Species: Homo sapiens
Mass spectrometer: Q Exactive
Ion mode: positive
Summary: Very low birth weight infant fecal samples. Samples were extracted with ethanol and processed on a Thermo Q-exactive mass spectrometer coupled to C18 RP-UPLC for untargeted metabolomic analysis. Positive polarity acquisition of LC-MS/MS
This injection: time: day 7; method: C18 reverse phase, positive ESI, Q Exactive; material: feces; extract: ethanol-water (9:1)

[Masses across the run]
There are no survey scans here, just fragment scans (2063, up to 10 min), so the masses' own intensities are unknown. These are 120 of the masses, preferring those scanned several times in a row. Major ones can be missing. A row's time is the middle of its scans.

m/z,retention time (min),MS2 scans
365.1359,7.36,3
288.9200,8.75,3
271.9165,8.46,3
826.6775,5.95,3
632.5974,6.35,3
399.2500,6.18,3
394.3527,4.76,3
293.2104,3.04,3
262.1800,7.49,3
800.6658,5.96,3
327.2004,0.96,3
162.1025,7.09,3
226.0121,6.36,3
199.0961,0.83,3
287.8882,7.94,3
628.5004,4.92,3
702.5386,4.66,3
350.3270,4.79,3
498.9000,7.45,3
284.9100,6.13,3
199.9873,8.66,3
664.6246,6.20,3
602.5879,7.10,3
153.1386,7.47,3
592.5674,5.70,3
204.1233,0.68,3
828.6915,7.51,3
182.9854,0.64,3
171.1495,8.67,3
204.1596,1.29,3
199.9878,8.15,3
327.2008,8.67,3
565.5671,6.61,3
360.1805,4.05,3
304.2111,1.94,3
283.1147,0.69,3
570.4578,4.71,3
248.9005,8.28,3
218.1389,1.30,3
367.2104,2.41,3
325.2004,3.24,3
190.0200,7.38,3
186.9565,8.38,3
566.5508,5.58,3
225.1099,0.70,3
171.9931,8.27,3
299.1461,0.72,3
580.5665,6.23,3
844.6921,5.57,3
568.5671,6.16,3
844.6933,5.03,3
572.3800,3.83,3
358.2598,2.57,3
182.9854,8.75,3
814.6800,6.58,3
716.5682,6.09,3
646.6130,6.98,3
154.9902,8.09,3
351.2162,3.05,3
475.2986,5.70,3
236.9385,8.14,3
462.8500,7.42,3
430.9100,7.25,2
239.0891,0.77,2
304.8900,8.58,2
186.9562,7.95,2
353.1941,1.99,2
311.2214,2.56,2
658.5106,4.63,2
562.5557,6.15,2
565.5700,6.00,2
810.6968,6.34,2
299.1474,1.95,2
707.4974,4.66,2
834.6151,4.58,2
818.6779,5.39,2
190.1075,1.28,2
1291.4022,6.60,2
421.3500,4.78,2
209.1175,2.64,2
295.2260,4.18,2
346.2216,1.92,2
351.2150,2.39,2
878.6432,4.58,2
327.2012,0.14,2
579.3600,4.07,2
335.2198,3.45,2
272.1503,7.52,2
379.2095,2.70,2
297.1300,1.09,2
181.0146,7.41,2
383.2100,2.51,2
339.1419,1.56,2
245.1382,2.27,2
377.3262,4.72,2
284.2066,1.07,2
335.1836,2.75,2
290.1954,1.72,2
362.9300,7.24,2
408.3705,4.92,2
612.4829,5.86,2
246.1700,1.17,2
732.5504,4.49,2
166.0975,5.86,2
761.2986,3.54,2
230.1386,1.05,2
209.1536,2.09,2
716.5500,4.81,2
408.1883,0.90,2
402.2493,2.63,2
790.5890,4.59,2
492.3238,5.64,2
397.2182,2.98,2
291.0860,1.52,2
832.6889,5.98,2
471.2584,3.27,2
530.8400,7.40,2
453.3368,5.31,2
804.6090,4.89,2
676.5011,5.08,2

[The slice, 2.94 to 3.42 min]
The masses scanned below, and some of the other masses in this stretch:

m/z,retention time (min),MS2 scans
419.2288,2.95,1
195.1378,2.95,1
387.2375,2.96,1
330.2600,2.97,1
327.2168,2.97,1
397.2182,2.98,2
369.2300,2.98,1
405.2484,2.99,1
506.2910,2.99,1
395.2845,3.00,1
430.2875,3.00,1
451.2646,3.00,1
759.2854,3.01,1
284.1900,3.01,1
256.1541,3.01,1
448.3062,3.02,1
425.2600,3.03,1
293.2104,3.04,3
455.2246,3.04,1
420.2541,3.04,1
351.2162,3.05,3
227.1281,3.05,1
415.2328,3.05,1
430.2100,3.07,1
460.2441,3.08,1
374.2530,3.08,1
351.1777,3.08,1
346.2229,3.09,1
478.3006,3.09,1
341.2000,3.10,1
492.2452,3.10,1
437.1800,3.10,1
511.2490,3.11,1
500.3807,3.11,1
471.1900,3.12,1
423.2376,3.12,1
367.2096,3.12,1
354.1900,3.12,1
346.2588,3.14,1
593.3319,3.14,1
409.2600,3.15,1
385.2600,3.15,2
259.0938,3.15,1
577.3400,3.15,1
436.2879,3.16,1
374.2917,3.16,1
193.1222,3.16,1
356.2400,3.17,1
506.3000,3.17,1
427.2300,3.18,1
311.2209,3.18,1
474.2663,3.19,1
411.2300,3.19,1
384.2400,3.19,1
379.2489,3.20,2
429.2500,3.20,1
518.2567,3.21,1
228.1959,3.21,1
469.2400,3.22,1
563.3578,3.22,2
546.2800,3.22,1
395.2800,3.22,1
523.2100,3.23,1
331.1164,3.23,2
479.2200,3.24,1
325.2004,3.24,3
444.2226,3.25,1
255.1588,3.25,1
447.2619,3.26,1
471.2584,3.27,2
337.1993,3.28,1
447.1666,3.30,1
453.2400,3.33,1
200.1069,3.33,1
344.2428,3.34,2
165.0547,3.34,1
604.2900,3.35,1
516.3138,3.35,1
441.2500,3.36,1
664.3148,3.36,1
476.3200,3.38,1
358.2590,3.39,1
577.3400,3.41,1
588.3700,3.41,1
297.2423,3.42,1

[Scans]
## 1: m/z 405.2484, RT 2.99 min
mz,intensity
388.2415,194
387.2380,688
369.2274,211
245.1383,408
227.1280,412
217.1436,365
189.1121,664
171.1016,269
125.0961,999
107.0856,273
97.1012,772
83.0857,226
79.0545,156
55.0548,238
Ion formula probably C20H37O8+.
Annotated peaks:
  55.0548 C4H7+
  79.0545 C6H7+
  83.0857 C6H11+
  97.1012 C7H13+
  107.0856 C8H11+
  125.0961 C8H13O+
  171.1016 C9H15O3+
  189.1121 C9H17O4+
  217.1436 C11H21O4+ (loss of C9H16O4)
  227.1280 C12H19O4+ (loss of C8H18O4)
  245.1383 C12H21O5+ (loss of C8H16O3)
  369.2274 C20H33O6+ (loss of 2 H2O)
  387.2380 C20H35O7+ (loss of H2O)

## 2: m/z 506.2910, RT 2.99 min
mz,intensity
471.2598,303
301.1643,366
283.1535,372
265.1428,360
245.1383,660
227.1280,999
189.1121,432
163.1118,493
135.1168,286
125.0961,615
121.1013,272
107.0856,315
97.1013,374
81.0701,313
Ion formula probably C26H45NNaO5S+. Another ion of the same compound would help confirm this.
Annotated peaks:
  81.0701 C6H9+
  97.1013 C7H13+
  107.0856 C8H11+
  125.0961 C8H13O+
  135.1168 C10H15+
  163.1118 C11H15O+
  189.1121 C9H17O4+
  227.1280 C12H19O4+
  245.1383 C12H21O5+
  301.1643 C16H24NNaO3+•

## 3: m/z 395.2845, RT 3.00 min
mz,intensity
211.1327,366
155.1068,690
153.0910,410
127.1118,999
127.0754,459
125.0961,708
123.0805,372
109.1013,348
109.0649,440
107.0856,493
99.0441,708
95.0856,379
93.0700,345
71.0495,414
Fragments with one fitting formula: 109.1013 C8H13+, 107.0856 C8H11+, 95.0856 C7H11+, 93.0700 C7H9+, 71.0495 C4H7O+.

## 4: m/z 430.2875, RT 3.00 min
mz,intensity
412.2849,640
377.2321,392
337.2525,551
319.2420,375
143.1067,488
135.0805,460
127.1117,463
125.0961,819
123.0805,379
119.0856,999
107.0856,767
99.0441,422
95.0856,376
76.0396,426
Fragments with one fitting formula: 119.0856 C9H11+, 107.0856 C8H11+, 95.0856 C7H11+, 76.0396 C2H6NO2+. Tentative formulas, best first: C26H41NO2P+, score 0.09.

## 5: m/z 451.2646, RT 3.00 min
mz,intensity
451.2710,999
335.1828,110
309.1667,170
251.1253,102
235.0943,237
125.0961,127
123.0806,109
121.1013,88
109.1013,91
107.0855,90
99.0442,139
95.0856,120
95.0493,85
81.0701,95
Fragments with one fitting formula: 109.1013 C8H13+, 107.0855 C8H11+, 95.0856 C7H11+, 81.0701 C6H9+. Tentative formulas, best first: C23H40NaO7+, score 0.21.

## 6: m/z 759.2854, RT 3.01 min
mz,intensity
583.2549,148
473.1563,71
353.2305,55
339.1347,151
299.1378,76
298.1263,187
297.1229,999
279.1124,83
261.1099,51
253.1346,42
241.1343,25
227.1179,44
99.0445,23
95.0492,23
Likely formula C39H42N4O12 ([M+H]+, ion C39H43N4O12+). Likely class: Tetrapyrroles and derivatives.
Annotated peaks:
  227.1179 C14H15N2O+
  253.1346 C16H17N2O+
  261.1099 C10H17N2O6+
  279.1124 C17H15N2O2+
  297.1229 C17H17N2O3+
  299.1378 C17H19N2O3+
  339.1347 C19H19N2O4+
  473.1563 C23H25N2O9+
  583.2549 C33H35N4O6+ (loss of C6H8O6)

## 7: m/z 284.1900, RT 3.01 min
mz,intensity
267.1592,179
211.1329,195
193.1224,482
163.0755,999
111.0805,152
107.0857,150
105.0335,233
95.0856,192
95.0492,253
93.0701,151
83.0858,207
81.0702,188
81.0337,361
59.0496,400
Fragments with one fitting formula: 107.0857 C8H11+, 95.0856 C7H11+, 93.0701 C7H9+, 83.0858 C6H11+, 81.0702 C6H9+, 81.0337 C5H5O+, 59.0496 C3H7O+.

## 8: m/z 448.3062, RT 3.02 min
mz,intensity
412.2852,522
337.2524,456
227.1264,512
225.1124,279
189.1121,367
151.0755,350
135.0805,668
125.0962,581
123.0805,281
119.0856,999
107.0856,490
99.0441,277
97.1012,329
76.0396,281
Likely glycocholic acid, CC(CCC(=O)NCC(=O)O)C1CCC2C3C(O)CC4CC(O)CCC4(C)C3CC(O)C12C or a close isomer (C26H43NO6, [M+H-H2O]+). A better scan would help confirm this.
Annotated peaks:
  76.0396 C2H6NO2+
  97.1012 C7H13+
  99.0441 C5H7O2+
  107.0856 C8H11+
  119.0856 C9H11+
  123.0805 C8H11O+
  125.0962 C8H13O+
  135.0805 C9H11O+
  151.0755 C9H11O2+
  189.1121 C9H17O4+
  225.1124 C12H17O4+
  337.2524 C24H33O+
  412.2852 C26H38NO3+ (loss of 2 H2O)
Possible structures (probability):
  glycocholic acid, CC(CCC(=O)NCC(=O)O)C1CCC2C3C(O)CC4CC(O)CCC4(C)C3CC(O)C12C as [M+H-H2O]+ 0.43
  CC(CCC(=O)NCC(=O)O)C1CCC2C3(O)CCC4CC(O)CCC4(C)C3CC(O)C12C as [M+H-H2O]+ 0.05
  CC(CCC(=O)NCC(=O)O)C1CCC2C3C(O)C=C4CC(O)CCC4(C)C3CCC12C as [M+H]+ 0.03
  something else 0.49

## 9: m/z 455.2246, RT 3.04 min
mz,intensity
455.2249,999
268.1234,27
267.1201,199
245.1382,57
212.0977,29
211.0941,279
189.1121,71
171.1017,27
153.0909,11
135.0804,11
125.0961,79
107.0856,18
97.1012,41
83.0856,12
Ion formula probably C21H36NaO9+.
Annotated peaks:
  83.0856 C6H11+
  97.1012 C7H13+
  107.0856 C8H11+
  125.0961 C8H13O+
  171.1017 C9H15O3+
  189.1121 C9H17O4+
  211.0941 C9H16NaO4+
  245.1382 C12H21O5+
  267.1201 C12H20NaO5+ (loss of C9H16O4)
  455.2249 C21H36NaO9+ precursor

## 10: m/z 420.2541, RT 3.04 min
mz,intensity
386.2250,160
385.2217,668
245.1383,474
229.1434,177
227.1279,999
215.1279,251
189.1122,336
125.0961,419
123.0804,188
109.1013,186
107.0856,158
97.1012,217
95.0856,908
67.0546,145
Fragments with one fitting formula: 109.1013 C8H13+, 107.0856 C8H11+, 97.1012 C7H13+, 95.0856 C7H11+, 67.0546 C5H7+.

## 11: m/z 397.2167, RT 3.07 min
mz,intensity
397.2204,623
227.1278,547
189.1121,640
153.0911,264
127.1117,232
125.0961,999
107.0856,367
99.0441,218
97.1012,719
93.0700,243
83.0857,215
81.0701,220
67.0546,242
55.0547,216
Fragments with one fitting formula: 107.0856 C8H11+, 97.1012 C7H13+, 93.0700 C7H9+, 83.0857 C6H11+, 81.0701 C6H9+, 67.0546 C5H7+, 55.0547 C4H7+. Tentative formulas, best first: C18H38O5PS+, score 0.43.

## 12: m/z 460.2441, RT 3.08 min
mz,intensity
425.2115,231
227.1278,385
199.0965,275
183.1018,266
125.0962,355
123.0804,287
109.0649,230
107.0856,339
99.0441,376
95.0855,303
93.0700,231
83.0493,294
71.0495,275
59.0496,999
Fragments with one fitting formula: 107.0856 C8H11+, 95.0855 C7H11+, 93.0700 C7H9+, 71.0495 C4H7O+, 59.0496 C3H7O+. Tentative formulas, best first: C24H34N3O6+, score 0.24; C22H39NO7P+, score 0.14.

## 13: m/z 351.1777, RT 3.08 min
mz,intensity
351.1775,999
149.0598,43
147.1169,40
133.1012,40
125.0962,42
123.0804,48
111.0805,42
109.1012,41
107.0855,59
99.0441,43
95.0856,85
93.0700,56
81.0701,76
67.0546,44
Likely formula C17H28O6 ([M+Na]+, ion C17H28NaO6+). Another ion of the same compound would help confirm this.
Annotated peaks:
  67.0546 C5H7+
  81.0701 C6H9+
  93.0700 C7H9+
  95.0856 C7H11+
  99.0441 C5H7O2+
  107.0855 C8H11+
  109.1012 C8H13+
  111.0805 C7H11O+
  123.0804 C8H11O+
  125.0962 C8H13O+
  133.1012 C10H13+
  147.1169 C11H15+
  149.0598 C9H9O2+
  351.1775 C17H28NaO6+ precursor

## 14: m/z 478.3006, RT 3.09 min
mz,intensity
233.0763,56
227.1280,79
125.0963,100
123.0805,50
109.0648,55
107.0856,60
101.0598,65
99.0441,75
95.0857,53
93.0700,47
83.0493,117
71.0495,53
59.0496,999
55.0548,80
Likely formula C23H40O9 ([M+NH4]+, ion C23H44NO9+).
Annotated peaks:
  55.0548 C4H7+
  59.0496 C3H7O+
  71.0495 C4H7O+
  83.0493 C5H7O+
  93.0700 C7H9+
  95.0857 C7H11+
  99.0441 C5H7O2+
  101.0598 C5H9O2+
  107.0856 C8H11+
  109.0648 C7H9O+
  123.0805 C8H11O+
  125.0963 C8H13O+
  227.1280 C12H19O4+

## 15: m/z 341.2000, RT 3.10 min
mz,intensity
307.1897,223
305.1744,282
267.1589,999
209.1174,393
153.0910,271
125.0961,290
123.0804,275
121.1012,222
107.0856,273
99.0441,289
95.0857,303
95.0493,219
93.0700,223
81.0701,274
Fragments with one fitting formula: 107.0856 C8H11+, 95.0857 C7H11+, 93.0700 C7H9+, 81.0701 C6H9+.

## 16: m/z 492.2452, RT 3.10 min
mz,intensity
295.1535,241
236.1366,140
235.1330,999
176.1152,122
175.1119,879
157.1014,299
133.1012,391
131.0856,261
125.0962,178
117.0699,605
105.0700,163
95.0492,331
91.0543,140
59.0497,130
Likely formula C22H34O11 ([M+NH4]+, ion C22H38NO11+).
Annotated peaks:
  59.0497 C3H7O+
  91.0543 C7H7+
  95.0492 C6H7O+
  105.0700 C8H9+
  117.0699 C9H9+
  125.0962 C8H13O+
  131.0856 C10H11+
  133.1012 C10H13+
  157.1014 C12H13+
  175.1119 C12H15O+
  235.1330 C14H19O3+
  295.1535 C16H23O5+ (loss of C6H15NO6)

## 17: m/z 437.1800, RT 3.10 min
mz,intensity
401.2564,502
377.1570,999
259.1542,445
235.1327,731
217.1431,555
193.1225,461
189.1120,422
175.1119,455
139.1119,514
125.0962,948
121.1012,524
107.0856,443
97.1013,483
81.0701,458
Likely formula C20H30O9 ([M+Na]+, ion C20H30NaO9+).
Annotated peaks:
  81.0701 C6H9+
  97.1013 C7H13+
  107.0856 C8H11+
  125.0962 C8H13O+
  139.1119 C9H15O+
  175.1119 C12H15O+
  189.1120 C9H17O4+
  193.1225 C12H17O2+
  217.1431 C11H21O4+
  235.1327 C14H19O3+
  259.1542 C13H23O5+ (loss of C7H7NaO4)
  377.1570 C18H26NaO7+ (loss of C2H4O2)

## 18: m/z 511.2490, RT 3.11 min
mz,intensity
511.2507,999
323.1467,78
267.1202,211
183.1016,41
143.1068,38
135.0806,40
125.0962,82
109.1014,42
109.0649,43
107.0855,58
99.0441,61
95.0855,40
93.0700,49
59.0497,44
Ion formula probably C24H40NaO10+.
Annotated peaks:
  59.0497 C3H7O+
  93.0700 C7H9+
  95.0855 C7H11+
  99.0441 C5H7O2+
  107.0855 C8H11+
  109.0649 C7H9O+
  109.1014 C8H13+
  125.0962 C8H13O+
  135.0806 C9H11O+
  143.1068 C8H15O2+
  183.1016 C10H15O3+
  267.1202 C12H20NaO5+
  323.1467 C15H24NaO6+ (loss of C9H16O4)
  511.2507 C24H40NaO10+ precursor

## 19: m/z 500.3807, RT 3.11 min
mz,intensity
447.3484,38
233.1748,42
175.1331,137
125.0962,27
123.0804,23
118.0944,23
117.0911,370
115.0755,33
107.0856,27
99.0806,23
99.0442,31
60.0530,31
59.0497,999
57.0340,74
[M+NH4]+ of C24H50O9; best candidate, uncertain: PPG (8), CC(O)COC(C)COC(C)COC(C)COC(C)COC(C)COC(C)COC(C)CO.
Annotated peaks:
  57.0340 C3H5O+
  59.0497 C3H7O+
  117.0911 C6H13O2+
  175.1331 C9H19O3+
  233.1748 C12H25O4+
Possible structures for C24H50O9 [M+NH4]+ (probability):
  PPG (8), CC(O)COC(C)COC(C)COC(C)COC(C)COC(C)COC(C)COC(C)CO 0.59
  CC(O)COC(C)COC(C)COC(C)COCC(C)OCC(C)OCC(C)OCC(C)O 0.08
  something else 0.33

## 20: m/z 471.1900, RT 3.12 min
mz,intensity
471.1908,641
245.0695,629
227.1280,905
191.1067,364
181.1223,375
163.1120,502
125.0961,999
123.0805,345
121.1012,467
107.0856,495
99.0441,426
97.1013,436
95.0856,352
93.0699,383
Fragments with one fitting formula: 107.0856 C8H11+, 97.1013 C7H13+, 95.0856 C7H11+, 93.0699 C7H9+.

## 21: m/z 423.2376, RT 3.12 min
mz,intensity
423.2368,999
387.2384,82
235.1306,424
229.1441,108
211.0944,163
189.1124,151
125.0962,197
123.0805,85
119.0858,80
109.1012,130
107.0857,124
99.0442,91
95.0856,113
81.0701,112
Likely formula C21H36O7 ([M+Na]+, ion C21H36NaO7+).
Annotated peaks:
  81.0701 C6H9+
  95.0856 C7H11+
  99.0442 C5H7O2+
  107.0857 C8H11+
  109.1012 C8H13+
  119.0858 C9H11+
  123.0805 C8H11O+
  125.0962 C8H13O+
  189.1124 C9H17O4+
  211.0944 C9H16NaO4+
  229.1441 C12H21O4+ (loss of C9H15NaO3)
  235.1306 C12H20NaO3+ (loss of C9H16O4)
  387.2384 C20H35O7+ (loss of CHNa)
  423.2368 C21H36NaO7+ precursor

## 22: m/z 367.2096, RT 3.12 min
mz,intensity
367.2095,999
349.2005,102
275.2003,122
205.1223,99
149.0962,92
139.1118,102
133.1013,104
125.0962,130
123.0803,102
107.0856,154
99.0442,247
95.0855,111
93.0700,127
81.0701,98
Likely formula C18H32O6 ([M+Na]+, ion C18H32NaO6+). Another ion of the same compound would help confirm this.
Annotated peaks:
  81.0701 C6H9+
  93.0700 C7H9+
  95.0855 C7H11+
  99.0442 C5H7O2+
  107.0856 C8H11+
  123.0803 C8H11O+
  125.0962 C8H13O+
  133.1013 C10H13+
  139.1118 C9H15O+
  149.0962 C10H13O+
  275.2003 C18H27O2+
  349.2005 C18H30NaO5+ (loss of H2O)
  367.2095 C18H32NaO6+ precursor

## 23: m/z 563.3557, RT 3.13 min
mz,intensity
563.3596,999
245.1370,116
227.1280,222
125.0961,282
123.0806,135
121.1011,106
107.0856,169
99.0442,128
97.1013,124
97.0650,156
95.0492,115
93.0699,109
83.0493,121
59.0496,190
Fragments with one fitting formula: 107.0856 C8H11+, 97.1013 C7H13+, 93.0699 C7H9+, 59.0496 C3H7O+. Tentative formulas, best first: C32H51O8+, score 0.26.

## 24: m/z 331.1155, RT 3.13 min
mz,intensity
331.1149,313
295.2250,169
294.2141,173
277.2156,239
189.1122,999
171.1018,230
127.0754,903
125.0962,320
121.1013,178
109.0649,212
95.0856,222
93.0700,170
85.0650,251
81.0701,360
Ion formula probably C18H19O6+. A better scan would help confirm this.
Annotated peaks:
  81.0701 C6H9+
  85.0650 C5H9O+
  93.0700 C7H9+
  95.0856 C7H11+
  109.0649 C7H9O+
  125.0962 C8H13O+
  127.0754 C7H11O2+
  331.1149 C18H19O6+ precursor

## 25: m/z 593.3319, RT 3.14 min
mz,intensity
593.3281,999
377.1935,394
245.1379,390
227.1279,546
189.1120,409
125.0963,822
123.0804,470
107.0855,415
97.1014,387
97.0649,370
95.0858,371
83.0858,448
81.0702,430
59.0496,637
Ion formula probably C30H50NaO10+. Another ion of the same compound would help confirm this.
Annotated peaks:
  59.0496 C3H7O+
  81.0702 C6H9+
  83.0858 C6H11+
  95.0858 C7H11+
  97.0649 C6H9O+
  97.1014 C7H13+
  107.0855 C8H11+
  123.0804 C8H11O+
  125.0963 C8H13O+
  189.1120 C9H17O4+
  227.1279 C12H19O4+
  245.1379 C12H21O5+
  377.1935 C19H30NaO6+
  593.3281 C30H50NaO10+ precursor

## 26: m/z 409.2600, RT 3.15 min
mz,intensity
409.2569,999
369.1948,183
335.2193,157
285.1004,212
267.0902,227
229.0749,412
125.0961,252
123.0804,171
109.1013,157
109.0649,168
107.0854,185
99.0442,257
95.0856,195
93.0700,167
Fragments with one fitting formula: 109.1013 C8H13+, 107.0854 C8H11+, 95.0856 C7H11+, 93.0700 C7H9+. Tentative formulas, best first: C20H41O6S+, score 0.08.

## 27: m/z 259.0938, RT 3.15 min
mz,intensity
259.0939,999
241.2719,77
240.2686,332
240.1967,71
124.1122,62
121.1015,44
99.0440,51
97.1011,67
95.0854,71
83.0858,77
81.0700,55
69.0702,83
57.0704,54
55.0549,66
Likely formula C13H16O4 ([M+Na]+, ion C13H16NaO4+).
Annotated peaks:
  55.0549 C4H7+
  57.0704 C4H9+
  69.0702 C5H9+ (loss of C8H7NaO4)
  81.0700 C6H9+ (loss of C7H7NaO4)
  83.0858 C6H11+ (loss of C7H5NaO4)
  95.0854 C7H11+ (loss of C6H5NaO4)
  97.1011 C7H13+ (loss of C6H3NaO4)
  99.0440 C5H7O2+ (loss of C8H9NaO2)
  259.0939 C13H16NaO4+ precursor

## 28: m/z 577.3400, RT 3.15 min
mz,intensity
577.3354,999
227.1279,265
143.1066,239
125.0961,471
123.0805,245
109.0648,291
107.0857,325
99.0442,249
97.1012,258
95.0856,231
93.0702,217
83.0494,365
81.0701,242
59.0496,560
Ion formula probably C32H49O9+. A better scan would help confirm this.
Annotated peaks:
  59.0496 C3H7O+
  81.0701 C6H9+
  83.0494 C5H7O+
  93.0702 C7H9+
  95.0856 C7H11+
  97.1012 C7H13+
  99.0442 C5H7O2+
  107.0857 C8H11+
  109.0648 C7H9O+
  123.0805 C8H11O+
  125.0961 C8H13O+
  143.1066 C8H15O2+
  227.1279 C12H19O4+
  577.3354 C32H49O9+ precursor

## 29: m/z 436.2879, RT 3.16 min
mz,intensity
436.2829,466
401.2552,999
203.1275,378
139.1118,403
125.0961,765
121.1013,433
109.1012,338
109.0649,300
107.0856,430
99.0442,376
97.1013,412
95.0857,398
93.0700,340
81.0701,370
Ion formula probably C21H42NO8+.
Annotated peaks:
  81.0701 C6H9+
  93.0700 C7H9+
  95.0857 C7H11+
  97.1013 C7H13+
  99.0442 C5H7O2+
  107.0856 C8H11+
  109.0649 C7H9O+
  109.1012 C8H13+
  125.0961 C8H13O+
  139.1118 C9H15O+
  203.1275 C10H19O4+
  401.2552 C21H37O7+ (loss of H2O + NH3)

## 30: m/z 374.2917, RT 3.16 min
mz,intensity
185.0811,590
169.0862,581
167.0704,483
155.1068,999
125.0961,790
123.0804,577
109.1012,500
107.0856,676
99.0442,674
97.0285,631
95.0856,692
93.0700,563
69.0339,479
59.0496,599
Ion formula probably C20H40NO5+.
Annotated peaks:
  59.0496 C3H7O+
  69.0339 C4H5O+
  93.0700 C7H9+
  95.0856 C7H11+
  97.0285 C5H5O2+
  99.0442 C5H7O2+
  107.0856 C8H11+
  109.1012 C8H13+
  123.0804 C8H11O+
  125.0961 C8H13O+
  155.1068 C9H15O2+
  167.0704 C9H11O3+
  169.0862 C9H13O3+
  185.0811 C9H13O4+

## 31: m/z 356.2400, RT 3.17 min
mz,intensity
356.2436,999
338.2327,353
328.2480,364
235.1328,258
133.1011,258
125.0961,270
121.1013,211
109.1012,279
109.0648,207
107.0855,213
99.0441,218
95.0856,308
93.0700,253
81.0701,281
Ion formula probably C19H34NO5+.
Annotated peaks:
  81.0701 C6H9+
  93.0700 C7H9+
  95.0856 C7H11+
  99.0441 C5H7O2+
  107.0855 C8H11+
  109.0648 C7H9O+
  109.1012 C8H13+
  125.0961 C8H13O+
  133.1011 C10H13+
  328.2480 C18H34NO4+ (loss of CO)
  338.2327 C19H32NO4+ (loss of H2O)
  356.2436 C19H34NO5+ precursor

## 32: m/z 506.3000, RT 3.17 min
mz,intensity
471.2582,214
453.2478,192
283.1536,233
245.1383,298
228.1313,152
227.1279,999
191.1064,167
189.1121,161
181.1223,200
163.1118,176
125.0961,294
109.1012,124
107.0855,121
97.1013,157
Likely formula C24H40O10 ([M+NH4]+, ion C24H44NO10+).
Annotated peaks:
  97.1013 C7H13+
  107.0855 C8H11+
  109.1012 C8H13+
  125.0961 C8H13O+
  163.1118 C11H15O+
  181.1223 C11H17O2+
  189.1121 C9H17O4+
  191.1064 C12H15O2+
  227.1279 C12H19O4+
  245.1383 C12H21O5+
  283.1536 C15H23O5+
  453.2478 C24H37O8+ (loss of 2 H2O + NH3)
  471.2582 C24H39O9+ (loss of H2O + NH3)

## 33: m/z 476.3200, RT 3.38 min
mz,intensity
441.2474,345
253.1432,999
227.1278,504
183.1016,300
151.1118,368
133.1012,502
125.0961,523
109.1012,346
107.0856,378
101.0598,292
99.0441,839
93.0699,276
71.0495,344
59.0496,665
Likely formula C24H42O8 ([M+NH4]+, ion C24H46NO8+).
Annotated peaks:
  59.0496 C3H7O+
  71.0495 C4H7O+
  93.0699 C7H9+
  99.0441 C5H7O2+
  101.0598 C5H9O2+
  107.0856 C8H11+
  109.1012 C8H13+
  125.0961 C8H13O+
  133.1012 C10H13+
  151.1118 C10H15O+
  183.1016 C10H15O3+
  227.1278 C12H19O4+
  253.1432 C14H21O4+

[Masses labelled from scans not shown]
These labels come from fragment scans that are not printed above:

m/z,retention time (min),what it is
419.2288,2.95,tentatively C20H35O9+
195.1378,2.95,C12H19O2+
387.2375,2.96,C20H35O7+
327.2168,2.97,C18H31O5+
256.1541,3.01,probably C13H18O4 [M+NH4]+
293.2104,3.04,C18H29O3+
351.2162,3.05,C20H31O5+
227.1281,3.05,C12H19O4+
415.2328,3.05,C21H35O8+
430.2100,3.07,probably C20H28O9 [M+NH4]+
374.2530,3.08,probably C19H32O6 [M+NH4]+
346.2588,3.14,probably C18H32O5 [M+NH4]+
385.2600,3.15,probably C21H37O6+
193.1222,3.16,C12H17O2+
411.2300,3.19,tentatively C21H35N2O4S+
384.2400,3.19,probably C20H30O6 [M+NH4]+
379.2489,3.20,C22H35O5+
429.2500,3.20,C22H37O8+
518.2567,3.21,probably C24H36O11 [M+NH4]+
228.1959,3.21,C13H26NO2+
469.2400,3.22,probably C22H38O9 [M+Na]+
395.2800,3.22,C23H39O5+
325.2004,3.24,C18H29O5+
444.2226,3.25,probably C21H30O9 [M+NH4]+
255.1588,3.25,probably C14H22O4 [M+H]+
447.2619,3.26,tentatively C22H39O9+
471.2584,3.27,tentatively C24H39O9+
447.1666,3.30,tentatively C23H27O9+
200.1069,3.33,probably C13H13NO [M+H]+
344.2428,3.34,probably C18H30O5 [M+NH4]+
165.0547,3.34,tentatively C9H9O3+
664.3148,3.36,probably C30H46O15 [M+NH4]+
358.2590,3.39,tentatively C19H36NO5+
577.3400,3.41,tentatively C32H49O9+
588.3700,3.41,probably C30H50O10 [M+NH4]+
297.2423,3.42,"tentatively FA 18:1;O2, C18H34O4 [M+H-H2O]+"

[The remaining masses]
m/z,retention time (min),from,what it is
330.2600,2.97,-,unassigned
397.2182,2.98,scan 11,unassigned
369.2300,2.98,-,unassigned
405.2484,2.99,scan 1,tentatively C20H37O8+
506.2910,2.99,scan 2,tentatively C26H45NNaO5S+
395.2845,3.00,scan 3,unassigned
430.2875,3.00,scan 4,unassigned
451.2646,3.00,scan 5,unassigned
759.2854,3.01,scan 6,probably C39H42N4O12 [M+H]+
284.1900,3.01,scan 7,unassigned
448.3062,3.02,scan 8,"likely glycocholic acid or an isomer, C26H43NO6 [M+H-H2O]+"
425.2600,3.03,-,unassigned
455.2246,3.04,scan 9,tentatively C21H36NaO9+
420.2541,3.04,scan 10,unassigned
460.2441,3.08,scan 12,unassigned
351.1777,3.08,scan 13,probably C17H28O6 [M+Na]+
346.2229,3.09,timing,probably [M+NH4]+ of the molecule that gives 351.1777 (C17H28O6)
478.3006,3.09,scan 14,probably C23H40O9 [M+NH4]+
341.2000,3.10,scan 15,unassigned
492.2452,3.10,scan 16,probably C22H34O11 [M+NH4]+
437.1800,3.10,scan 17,probably C20H30O9 [M+Na]+
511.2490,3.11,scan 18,tentatively C24H40NaO10+
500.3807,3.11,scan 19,"tentatively PPG (8), C24H50O9 [M+NH4]+, usually a lab contaminant"
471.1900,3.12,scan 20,unassigned
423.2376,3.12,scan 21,probably C21H36O7 [M+Na]+
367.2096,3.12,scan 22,probably C18H32O6 [M+Na]+
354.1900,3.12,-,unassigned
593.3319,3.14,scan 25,tentatively C30H50NaO10+
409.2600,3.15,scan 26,unassigned
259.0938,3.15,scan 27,probably C13H16O4 [M+Na]+
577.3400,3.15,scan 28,tentatively C32H49O9+
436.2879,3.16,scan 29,tentatively C21H42NO8+
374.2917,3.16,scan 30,tentatively C20H40NO5+
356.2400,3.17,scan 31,tentatively C19H34NO5+
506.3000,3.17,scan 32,probably C24H40O10 [M+NH4]+
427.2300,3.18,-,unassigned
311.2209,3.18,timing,probably [M+H-H2O]+ of the molecule that gives 346.2588 (C18H32O5)
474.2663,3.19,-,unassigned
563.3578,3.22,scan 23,unassigned
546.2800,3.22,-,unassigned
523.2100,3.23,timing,probably [M+Na]+ of the molecule that gives 518.2567 (C24H36O11)
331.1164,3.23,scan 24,tentatively C18H19O6+
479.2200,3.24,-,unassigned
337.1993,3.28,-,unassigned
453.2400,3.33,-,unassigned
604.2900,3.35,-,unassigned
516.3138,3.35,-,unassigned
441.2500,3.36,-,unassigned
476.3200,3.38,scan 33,probably C24H42O8 [M+NH4]+

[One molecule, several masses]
- At 3.08 min, 2 masses probably come from one molecule, C17H28O6: 351.1777 [M+Na]+ and 346.2229 [M+NH4]+.
- At 3.14 min, 2 masses probably come from one molecule, C18H32O5: 346.2588 [M+NH4]+ and 311.2209 [M+H-H2O]+.
- At 3.21 min, 2 masses probably come from one molecule, C24H36O11: 518.2567 [M+NH4]+ and 523.2100 [M+Na]+.